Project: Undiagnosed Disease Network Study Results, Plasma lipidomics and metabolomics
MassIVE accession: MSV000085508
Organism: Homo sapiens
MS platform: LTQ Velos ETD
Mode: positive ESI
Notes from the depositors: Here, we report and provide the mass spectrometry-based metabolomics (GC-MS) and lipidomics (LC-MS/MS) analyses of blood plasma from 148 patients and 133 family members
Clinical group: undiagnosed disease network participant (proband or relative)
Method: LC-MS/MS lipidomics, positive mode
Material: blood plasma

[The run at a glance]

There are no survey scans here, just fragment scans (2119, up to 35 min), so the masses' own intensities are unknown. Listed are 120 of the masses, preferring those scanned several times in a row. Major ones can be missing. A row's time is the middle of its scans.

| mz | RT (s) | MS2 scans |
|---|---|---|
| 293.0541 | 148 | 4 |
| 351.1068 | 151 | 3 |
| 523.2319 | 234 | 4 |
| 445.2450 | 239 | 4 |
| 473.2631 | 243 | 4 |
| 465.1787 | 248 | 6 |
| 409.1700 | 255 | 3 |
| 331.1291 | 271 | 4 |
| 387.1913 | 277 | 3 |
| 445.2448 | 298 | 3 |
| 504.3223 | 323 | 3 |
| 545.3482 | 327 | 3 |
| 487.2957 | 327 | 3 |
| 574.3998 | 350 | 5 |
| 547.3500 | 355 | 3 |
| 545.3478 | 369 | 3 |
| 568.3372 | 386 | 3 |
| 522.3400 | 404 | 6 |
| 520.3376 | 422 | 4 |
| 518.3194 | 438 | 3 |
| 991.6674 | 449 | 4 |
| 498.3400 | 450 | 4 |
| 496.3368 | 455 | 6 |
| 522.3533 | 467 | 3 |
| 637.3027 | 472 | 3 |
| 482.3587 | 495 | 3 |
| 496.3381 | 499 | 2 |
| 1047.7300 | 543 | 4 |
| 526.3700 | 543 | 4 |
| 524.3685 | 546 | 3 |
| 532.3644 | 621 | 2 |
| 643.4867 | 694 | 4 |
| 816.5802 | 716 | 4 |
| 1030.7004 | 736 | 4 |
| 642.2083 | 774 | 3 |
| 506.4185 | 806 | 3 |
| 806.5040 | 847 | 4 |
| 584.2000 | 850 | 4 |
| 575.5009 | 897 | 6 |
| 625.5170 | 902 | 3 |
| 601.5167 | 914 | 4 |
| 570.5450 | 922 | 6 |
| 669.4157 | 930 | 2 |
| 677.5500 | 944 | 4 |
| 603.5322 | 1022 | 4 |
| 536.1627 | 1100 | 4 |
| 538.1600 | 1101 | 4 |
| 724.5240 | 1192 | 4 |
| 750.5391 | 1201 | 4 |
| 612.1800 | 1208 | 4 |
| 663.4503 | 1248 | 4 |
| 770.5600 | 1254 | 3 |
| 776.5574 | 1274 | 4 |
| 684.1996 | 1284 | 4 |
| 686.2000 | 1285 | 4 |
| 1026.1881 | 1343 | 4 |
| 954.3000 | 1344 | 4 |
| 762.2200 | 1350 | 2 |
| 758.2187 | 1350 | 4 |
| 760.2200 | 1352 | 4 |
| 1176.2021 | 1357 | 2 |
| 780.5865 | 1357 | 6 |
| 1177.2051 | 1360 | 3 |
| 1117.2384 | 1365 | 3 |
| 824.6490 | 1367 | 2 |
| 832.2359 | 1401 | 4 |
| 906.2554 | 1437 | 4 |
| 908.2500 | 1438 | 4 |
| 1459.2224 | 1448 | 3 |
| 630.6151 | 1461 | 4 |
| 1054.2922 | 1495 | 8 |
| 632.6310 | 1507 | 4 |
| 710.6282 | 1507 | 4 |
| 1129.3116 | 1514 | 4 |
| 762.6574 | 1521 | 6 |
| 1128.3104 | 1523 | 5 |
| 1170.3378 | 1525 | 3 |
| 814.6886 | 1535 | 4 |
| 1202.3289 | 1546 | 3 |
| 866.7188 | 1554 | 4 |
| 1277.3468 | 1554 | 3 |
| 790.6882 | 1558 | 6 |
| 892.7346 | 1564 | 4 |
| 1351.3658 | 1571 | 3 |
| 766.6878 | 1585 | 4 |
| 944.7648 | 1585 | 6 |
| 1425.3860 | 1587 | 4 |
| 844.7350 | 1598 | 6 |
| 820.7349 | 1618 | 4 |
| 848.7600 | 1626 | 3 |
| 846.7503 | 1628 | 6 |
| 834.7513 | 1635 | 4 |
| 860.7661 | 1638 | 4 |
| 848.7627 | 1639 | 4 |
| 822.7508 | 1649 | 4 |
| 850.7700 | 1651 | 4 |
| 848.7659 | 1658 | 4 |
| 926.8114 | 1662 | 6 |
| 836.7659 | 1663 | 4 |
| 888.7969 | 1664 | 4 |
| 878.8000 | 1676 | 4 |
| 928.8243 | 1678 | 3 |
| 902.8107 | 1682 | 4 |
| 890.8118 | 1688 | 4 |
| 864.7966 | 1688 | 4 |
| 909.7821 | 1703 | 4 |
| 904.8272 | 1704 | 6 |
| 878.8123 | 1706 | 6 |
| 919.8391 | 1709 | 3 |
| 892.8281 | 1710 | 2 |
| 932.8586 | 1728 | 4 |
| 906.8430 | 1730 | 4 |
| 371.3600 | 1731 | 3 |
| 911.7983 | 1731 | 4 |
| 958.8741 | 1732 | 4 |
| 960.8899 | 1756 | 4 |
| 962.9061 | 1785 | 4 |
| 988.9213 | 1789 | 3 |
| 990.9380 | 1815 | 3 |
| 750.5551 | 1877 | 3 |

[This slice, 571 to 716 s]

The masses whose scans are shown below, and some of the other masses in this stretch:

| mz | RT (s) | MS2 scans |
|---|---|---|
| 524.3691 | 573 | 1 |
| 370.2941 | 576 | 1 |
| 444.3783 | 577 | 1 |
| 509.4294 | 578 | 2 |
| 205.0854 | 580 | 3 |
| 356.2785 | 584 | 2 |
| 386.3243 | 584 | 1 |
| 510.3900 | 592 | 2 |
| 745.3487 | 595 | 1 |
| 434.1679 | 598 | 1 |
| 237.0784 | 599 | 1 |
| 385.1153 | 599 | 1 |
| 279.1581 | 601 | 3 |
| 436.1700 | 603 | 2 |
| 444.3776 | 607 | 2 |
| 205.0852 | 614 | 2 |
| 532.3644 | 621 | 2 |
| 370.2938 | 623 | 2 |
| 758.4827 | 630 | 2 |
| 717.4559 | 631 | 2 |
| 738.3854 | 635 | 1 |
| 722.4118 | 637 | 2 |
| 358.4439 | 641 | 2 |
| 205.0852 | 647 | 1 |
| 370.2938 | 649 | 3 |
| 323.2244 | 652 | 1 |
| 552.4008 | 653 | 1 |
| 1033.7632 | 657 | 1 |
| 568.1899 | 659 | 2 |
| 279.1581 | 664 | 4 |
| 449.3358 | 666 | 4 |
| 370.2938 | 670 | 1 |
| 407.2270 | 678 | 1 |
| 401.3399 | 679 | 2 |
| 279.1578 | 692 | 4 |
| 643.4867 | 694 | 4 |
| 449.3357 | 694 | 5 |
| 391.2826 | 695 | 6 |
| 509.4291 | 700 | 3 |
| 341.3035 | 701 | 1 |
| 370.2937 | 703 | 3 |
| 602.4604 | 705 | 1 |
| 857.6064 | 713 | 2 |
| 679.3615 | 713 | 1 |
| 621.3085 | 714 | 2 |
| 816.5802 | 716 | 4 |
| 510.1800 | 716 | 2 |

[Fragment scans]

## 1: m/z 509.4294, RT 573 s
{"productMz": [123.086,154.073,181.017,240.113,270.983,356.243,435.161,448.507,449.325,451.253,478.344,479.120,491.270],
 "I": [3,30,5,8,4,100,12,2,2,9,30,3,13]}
Ion formula probably C30H57N2O4+. This scan alone may not settle the call.

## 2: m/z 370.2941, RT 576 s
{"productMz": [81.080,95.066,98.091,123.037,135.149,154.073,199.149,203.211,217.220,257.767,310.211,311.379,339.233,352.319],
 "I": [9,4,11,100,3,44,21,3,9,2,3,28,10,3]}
Ion formula probably C21H40NO4+. This scan alone may not settle the call. Some main peaks are unassigned, so the spectrum may be mixed.

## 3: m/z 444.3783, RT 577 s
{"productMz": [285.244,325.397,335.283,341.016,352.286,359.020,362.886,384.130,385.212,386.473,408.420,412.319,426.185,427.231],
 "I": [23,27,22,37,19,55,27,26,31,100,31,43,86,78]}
Ion formula probably C24H50N3O4+. This scan alone may not settle the call. Some main peaks are unassigned, so the spectrum may be mixed.

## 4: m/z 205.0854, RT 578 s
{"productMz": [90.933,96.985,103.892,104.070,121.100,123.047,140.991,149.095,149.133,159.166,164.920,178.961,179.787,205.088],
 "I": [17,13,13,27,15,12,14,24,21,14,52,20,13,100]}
Ion formula probably C12H13O3+. This scan alone may not settle the call.

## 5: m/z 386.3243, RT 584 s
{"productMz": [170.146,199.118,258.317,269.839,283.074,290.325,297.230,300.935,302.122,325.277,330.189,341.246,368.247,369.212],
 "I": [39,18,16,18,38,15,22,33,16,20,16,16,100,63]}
Ion formula probably C22H44NO4+.

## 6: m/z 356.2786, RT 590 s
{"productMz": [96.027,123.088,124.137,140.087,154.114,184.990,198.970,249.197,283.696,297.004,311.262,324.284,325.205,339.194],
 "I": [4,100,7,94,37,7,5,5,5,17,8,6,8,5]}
Ion formula probably C20H38NO4+. This scan alone may not settle the call. Some main peaks are unassigned, so the spectrum may be mixed.

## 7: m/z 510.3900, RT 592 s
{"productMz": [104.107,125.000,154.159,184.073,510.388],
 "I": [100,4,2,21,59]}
Probably LPC O-18:0, C26H56NO6P, as [M+H]+.
Peak formulas, by exact mass: m/z 510.388 precursor; m/z 184.073 C5H15NO4P+; m/z 104.107 C5H14NO+

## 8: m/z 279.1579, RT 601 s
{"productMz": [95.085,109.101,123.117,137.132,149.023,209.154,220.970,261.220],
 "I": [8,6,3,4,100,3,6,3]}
Tentatively Dibutyl phthalate, CCCCOC(=O)c1ccccc1C(=O)OCCCC or a related isomer (C16H22O4, [M+H]+). Likely class: Benzene and substituted derivatives.
Peak formulas, by exact mass: m/z 149.023 C8H5O3+; m/z 137.132 C10H17+; m/z 109.101 C8H13+; m/z 95.085 C7H11+

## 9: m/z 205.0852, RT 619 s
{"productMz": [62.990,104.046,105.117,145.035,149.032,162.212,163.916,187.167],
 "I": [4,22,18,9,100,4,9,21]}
Ion formula probably C12H13O3+. This scan alone may not settle the call. Some main peaks are unassigned, so the spectrum may be mixed.

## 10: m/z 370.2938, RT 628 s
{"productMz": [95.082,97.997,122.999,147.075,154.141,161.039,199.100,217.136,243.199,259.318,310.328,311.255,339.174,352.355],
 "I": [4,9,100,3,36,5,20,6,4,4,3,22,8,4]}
Ion formula probably C21H40NO4+. This scan alone may not settle the call.

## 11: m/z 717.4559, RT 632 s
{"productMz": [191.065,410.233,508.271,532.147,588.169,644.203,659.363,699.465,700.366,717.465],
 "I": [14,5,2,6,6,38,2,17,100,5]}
Ion formula probably C42H61N4O6+. This scan alone may not settle the call. Some main peaks are unassigned, so the spectrum may be mixed.

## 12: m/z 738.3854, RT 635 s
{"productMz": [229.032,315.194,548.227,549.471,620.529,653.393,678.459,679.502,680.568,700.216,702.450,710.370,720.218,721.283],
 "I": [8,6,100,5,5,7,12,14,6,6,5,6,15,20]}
Tentatively Antioxidant TH-1790, Cc1cc(C(C)(C)C)c(O)c(C)c1Cn1c(=O)n(Cc2c(C)cc(C(C)(C)C)c(O)c2C)c(=O)n(Cc2c(C)cc(C(C)(C)C)c(O)c2C)c1=O (C42H57N3O6, [M+K]+). This ion alone may not settle the call.
Peak formulas, by exact mass: m/z 653.393 C41H53N2O5+ (loss of CH4KNO)

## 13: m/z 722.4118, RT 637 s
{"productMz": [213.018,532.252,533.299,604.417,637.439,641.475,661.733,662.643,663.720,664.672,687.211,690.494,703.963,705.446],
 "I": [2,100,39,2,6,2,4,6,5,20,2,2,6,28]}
Appears at about the same time as scan 12, and the two masses fit one molecule, C42H57N3O6, as [M+K]+ there and [M+Na]+ here. Tentatively Antioxidant TH-1790, Cc1cc(C(C)(C)C)c(O)c(C)c1Cn1c(=O)n(Cc2c(C)cc(C(C)(C)C)c(O)c2C)c(=O)n(Cc2c(C)cc(C(C)(C)C)c(O)c2C)c1=O (C42H57N3O6, [M+Na]+). Likely class: Benzene and substituted derivatives. This scan alone may not settle the call.
Structure candidates for C42H57N3O6 [M+Na]+, most likely first: Antioxidant TH-1790, Cc1cc(C(C)(C)C)c(O)c(C)c1Cn1c(=O)n(Cc2c(C)cc(C(C)(C)C)c(O)c2C)c(=O)n(Cc2c(C)cc(C(C)(C)C)c(O)c2C)c1=O 53%; CCc1cc(Cn2c(=O)n(Cc3cc(CC)c(O)c(C(C)(C)C)c3)c(=O)n(Cc3cc(CC)c(O)c(C(C)(C)C)c3)c2=O)cc(C(C)(C)C)c1O 3%; CC(C)c1cc(Cn2c(=O)n(Cc3cc(C(C)C)c(O)c(C(C)C)c3)c(=O)n(Cc3cc(C(C)C)c(O)c(C(C)C)c3)c2=O)cc(C(C)C)c1O 3%; something else 41%
Peak formulas, by exact mass: m/z 532.252 C29H37N2NaO6+•

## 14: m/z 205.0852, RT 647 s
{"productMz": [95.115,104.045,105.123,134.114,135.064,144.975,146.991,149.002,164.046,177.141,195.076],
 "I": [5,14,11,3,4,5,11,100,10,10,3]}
Ion formula probably C12H13O3+. This scan alone may not settle the call. Some main peaks are unassigned, so the spectrum may be mixed.

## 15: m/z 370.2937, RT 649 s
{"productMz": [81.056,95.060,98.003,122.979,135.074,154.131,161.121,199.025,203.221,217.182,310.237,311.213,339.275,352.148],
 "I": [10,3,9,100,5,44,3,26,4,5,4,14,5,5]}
Ion formula probably C21H40NO4+. This scan alone may not settle the call. Some main peaks are unassigned, so the spectrum may be mixed.

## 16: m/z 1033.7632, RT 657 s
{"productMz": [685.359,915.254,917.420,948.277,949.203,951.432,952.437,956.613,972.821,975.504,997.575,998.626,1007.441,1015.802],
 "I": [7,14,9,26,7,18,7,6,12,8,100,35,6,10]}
Ion formula probably C52H109N2O17+. This ion alone may not settle the call. Some main peaks are unassigned, so the spectrum may be mixed.

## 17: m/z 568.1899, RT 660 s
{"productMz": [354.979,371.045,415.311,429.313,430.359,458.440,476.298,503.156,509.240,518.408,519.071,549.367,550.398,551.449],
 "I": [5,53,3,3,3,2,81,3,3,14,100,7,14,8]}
Likely siloxane background ion. This scan alone may not settle the call.

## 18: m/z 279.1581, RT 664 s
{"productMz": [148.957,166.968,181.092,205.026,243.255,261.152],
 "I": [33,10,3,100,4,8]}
Ion formula C16H23O4+; adduct and structure open. This scan alone may not settle the call. Some main peaks are unassigned, so the spectrum may be mixed.

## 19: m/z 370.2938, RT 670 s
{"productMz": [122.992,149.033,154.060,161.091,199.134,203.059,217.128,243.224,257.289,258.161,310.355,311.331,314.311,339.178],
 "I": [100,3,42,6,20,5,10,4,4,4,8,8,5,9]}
Ion formula probably C21H40NO4+. This scan alone may not settle the call.

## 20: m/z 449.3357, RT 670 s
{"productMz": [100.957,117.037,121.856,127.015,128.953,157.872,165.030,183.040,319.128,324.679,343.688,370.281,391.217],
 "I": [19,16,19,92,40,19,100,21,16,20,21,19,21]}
Ion formula probably C26H45N2O4+. This scan alone may not settle the call.

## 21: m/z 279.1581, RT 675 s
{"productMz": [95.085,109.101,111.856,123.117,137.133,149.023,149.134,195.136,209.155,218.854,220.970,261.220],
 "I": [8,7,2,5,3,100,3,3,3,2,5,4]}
Tentatively Dibutyl phthalate, CCCCOC(=O)c1ccccc1C(=O)OCCCC or a related isomer (C16H22O4, [M+H]+). Likely class: Benzene and substituted derivatives.
Peak formulas, by exact mass: m/z 149.023 C8H5O3+; m/z 123.117 C9H15+; m/z 109.101 C8H13+; m/z 95.085 C7H11+

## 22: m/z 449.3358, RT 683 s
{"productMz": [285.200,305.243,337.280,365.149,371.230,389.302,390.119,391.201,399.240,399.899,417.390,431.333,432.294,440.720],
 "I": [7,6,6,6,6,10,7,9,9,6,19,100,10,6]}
Ion formula probably C26H45N2O4+. This scan alone may not settle the call. Some main peaks are unassigned, so the spectrum may be mixed.

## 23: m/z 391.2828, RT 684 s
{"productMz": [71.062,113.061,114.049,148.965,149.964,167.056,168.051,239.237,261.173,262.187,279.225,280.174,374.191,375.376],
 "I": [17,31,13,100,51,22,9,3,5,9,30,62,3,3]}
Ion formula probably C24H39O4+. This scan alone may not settle the call. Some main peaks are unassigned, so the spectrum may be mixed.

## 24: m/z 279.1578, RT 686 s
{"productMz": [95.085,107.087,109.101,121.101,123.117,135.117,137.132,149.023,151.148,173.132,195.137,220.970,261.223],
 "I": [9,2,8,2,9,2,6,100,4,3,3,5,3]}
Tentatively Dibutyl phthalate, CCCCOC(=O)c1ccccc1C(=O)OCCCC or a related isomer (C16H22O4, [M+H]+). Likely class: Benzene and substituted derivatives.
Peak formulas, by exact mass: m/z 149.023 C8H5O3+; m/z 137.132 C10H17+; m/z 123.117 C9H15+; m/z 109.101 C8H13+; m/z 95.085 C7H11+

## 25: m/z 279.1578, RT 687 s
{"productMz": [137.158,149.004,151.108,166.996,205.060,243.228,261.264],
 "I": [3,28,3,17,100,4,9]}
Ion formula C16H23O4+; adduct and structure open. This scan alone may not settle the call. Some main peaks are unassigned, so the spectrum may be mixed.

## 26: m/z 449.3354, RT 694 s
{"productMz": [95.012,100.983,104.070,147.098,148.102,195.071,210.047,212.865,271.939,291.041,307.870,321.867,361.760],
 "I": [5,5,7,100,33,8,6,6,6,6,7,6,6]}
Ion formula probably C26H45N2O4+. This scan alone may not settle the call. Some main peaks are unassigned, so the spectrum may be mixed.

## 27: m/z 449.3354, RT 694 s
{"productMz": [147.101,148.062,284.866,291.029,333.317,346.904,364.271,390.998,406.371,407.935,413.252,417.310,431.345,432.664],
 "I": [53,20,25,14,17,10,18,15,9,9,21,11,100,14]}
Ion formula probably C26H45N2O4+. This scan alone may not settle the call.

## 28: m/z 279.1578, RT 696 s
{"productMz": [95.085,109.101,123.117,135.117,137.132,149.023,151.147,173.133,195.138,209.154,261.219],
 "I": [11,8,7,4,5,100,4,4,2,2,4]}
Tentatively Dibutyl phthalate, CCCCOC(=O)c1ccccc1C(=O)OCCCC or a related isomer (C16H22O4, [M+H]+). Likely class: Benzene and substituted derivatives.
Peak formulas, by exact mass: m/z 149.023 C8H5O3+; m/z 137.132 C10H17+; m/z 123.117 C9H15+; m/z 109.101 C8H13+; m/z 95.085 C7H11+

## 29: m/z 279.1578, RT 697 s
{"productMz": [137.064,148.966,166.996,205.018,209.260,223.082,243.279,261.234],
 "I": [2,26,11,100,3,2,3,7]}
Ion formula C16H23O4+; adduct and structure open. This scan alone may not settle the call. Some main peaks are unassigned, so the spectrum may be mixed.

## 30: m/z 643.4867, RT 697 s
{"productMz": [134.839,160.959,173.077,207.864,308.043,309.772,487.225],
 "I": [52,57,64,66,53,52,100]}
Ion formula probably C35H67N2O8+. This ion alone may not settle the call.

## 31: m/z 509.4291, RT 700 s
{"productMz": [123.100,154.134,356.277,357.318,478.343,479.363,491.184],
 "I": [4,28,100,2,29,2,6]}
Tentatively Bis(1,2,2,6,6-pentamethyl-4-piperidyl) sebacate, CN1C(C)(C)CC(OC(=O)CCCCCCCCC(=O)OC2CC(C)(C)N(C)C(C)(C)C2)CC1(C)C or a related isomer (C30H56N2O4, [M+H]+).
Structure candidates for C30H56N2O4 [M+H]+, most likely first: Bis(1,2,2,6,6-pentamethyl-4-piperidyl) sebacate, CN1C(C)(C)CC(OC(=O)CCCCCCCCC(=O)OC2CC(C)(C)N(C)C(C)(C)C2)CC1(C)C 46%; something else 54%
Peak formulas, by exact mass: m/z 356.277 C20H38NO4+

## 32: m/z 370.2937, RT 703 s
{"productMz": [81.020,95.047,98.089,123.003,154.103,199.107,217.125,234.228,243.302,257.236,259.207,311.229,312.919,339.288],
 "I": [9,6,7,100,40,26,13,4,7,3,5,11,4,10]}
Ion formula probably C21H40NO4+. Some main peaks are unassigned, so the spectrum may be mixed.

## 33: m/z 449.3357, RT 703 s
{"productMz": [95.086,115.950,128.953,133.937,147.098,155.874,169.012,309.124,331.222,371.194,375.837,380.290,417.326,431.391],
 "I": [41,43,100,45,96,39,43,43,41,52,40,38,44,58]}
Ion formula probably C26H45N2O4+. This scan alone may not settle the call. Some main peaks are unassigned, so the spectrum may be mixed.

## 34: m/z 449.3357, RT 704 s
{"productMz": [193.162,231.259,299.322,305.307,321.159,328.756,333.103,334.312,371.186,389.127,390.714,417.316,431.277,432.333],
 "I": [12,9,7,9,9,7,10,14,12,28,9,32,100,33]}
Ion formula probably C26H45N2O4+. This scan alone may not settle the call. Some main peaks are unassigned, so the spectrum may be mixed.

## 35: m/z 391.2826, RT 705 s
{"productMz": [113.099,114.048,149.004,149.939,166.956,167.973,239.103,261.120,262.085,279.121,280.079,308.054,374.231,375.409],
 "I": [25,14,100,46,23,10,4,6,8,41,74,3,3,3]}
Ion formula probably C24H39O4+. This scan alone may not settle the call. Some main peaks are unassigned, so the spectrum may be mixed.

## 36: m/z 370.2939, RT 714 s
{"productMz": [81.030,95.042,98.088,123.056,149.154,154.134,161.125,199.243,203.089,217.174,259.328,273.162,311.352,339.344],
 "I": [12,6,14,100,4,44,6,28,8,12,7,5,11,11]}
Ion formula probably C21H40NO4+. This scan alone may not settle the call.

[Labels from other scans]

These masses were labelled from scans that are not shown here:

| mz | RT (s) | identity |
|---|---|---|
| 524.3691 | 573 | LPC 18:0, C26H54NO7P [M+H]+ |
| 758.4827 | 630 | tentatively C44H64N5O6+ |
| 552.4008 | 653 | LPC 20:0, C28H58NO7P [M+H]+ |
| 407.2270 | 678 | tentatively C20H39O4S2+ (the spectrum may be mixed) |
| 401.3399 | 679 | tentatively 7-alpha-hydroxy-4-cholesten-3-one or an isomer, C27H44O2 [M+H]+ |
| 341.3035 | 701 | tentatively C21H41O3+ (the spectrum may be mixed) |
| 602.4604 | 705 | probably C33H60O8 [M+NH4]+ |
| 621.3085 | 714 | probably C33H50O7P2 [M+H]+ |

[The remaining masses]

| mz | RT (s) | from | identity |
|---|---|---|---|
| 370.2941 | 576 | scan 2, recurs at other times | tentatively C21H40NO4+ (the spectrum may be mixed) (perhaps background, or a peak's tail) |
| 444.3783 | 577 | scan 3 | tentatively C24H50N3O4+ (the spectrum may be mixed) |
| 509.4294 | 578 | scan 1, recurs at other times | tentatively C30H57N2O4+ (perhaps background, or a peak's tail) |
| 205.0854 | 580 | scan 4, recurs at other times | tentatively C12H13O3+ (perhaps background, or a peak's tail) |
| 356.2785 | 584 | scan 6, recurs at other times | tentatively C20H38NO4+ (the spectrum may be mixed) (perhaps background, or a peak's tail) |
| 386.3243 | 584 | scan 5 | tentatively C22H44NO4+ |
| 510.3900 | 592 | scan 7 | likely LPC O-18:0, C26H56NO6P [M+H]+ |
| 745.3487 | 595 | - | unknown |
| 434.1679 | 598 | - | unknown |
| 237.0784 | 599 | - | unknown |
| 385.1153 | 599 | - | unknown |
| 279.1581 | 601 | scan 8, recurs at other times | tentatively Dibutyl phthalate or an isomer, C16H22O4 [M+H]+, usually a lab contaminant (perhaps background, or a peak's tail) |
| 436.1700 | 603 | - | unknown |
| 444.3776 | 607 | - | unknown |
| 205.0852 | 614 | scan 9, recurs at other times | tentatively C12H13O3+ (the spectrum may be mixed) (perhaps background, or a peak's tail) |
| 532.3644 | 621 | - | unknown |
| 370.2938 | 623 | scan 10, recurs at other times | tentatively C21H40NO4+ (perhaps background, or a peak's tail) |
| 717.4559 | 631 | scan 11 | tentatively C42H61N4O6+ (the spectrum may be mixed) |
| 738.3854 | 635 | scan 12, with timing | probably [M+K]+ of the molecule that gives 722.4118 (tentatively Antioxidant TH-1790), usually a lab contaminant |
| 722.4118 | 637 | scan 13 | tentatively Antioxidant TH-1790, C42H57N3O6 [M+Na]+, usually a lab contaminant |
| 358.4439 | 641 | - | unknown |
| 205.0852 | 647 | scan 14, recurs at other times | tentatively C12H13O3+ (the spectrum may be mixed) (perhaps background, or a peak's tail) |
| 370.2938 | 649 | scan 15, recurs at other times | tentatively C21H40NO4+ (the spectrum may be mixed) (perhaps background, or a peak's tail) |
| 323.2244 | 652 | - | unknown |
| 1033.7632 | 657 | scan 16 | tentatively C52H109N2O17+ (the spectrum may be mixed) |
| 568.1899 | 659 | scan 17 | probably a siloxane background ion |
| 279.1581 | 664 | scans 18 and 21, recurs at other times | tentatively Dibutyl phthalate or an isomer, C16H22O4 [M+H]+, usually a lab contaminant (perhaps background, or a peak's tail) |
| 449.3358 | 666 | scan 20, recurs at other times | tentatively C26H45N2O4+ (perhaps background, or a peak's tail) |
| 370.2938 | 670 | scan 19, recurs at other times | tentatively C21H40NO4+ (perhaps background, or a peak's tail) |
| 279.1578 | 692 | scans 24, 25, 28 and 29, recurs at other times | tentatively Dibutyl phthalate or an isomer, C16H22O4 [M+H]+, usually a lab contaminant (perhaps background, or a peak's tail) |
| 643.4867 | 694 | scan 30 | tentatively C35H67N2O8+ |
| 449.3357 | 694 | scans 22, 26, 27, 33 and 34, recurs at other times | tentatively C26H45N2O4+ (the spectrum may be mixed) (perhaps background, or a peak's tail) |
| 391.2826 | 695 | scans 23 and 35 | tentatively C24H39O4+ (the spectrum may be mixed) |
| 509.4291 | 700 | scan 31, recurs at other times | tentatively Bis(1,2,2,6,6-pentamethyl-4-piperidyl) sebacate or an isomer, C30H56N2O4 [M+H]+, usually a lab contaminant (perhaps background, or a peak's tail) |
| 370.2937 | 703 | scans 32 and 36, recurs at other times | tentatively C21H40NO4+ (the spectrum may be mixed) (perhaps background, or a peak's tail) |
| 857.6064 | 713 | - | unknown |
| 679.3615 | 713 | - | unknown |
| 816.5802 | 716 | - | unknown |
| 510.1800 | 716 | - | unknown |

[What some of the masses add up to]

- At 637 s, 2 masses probably come from one molecule, tentatively Antioxidant TH-1790 (C42H57N3O6), usually a lab contaminant: 722.4118 [M+Na]+ and 738.3854 [M+K]+.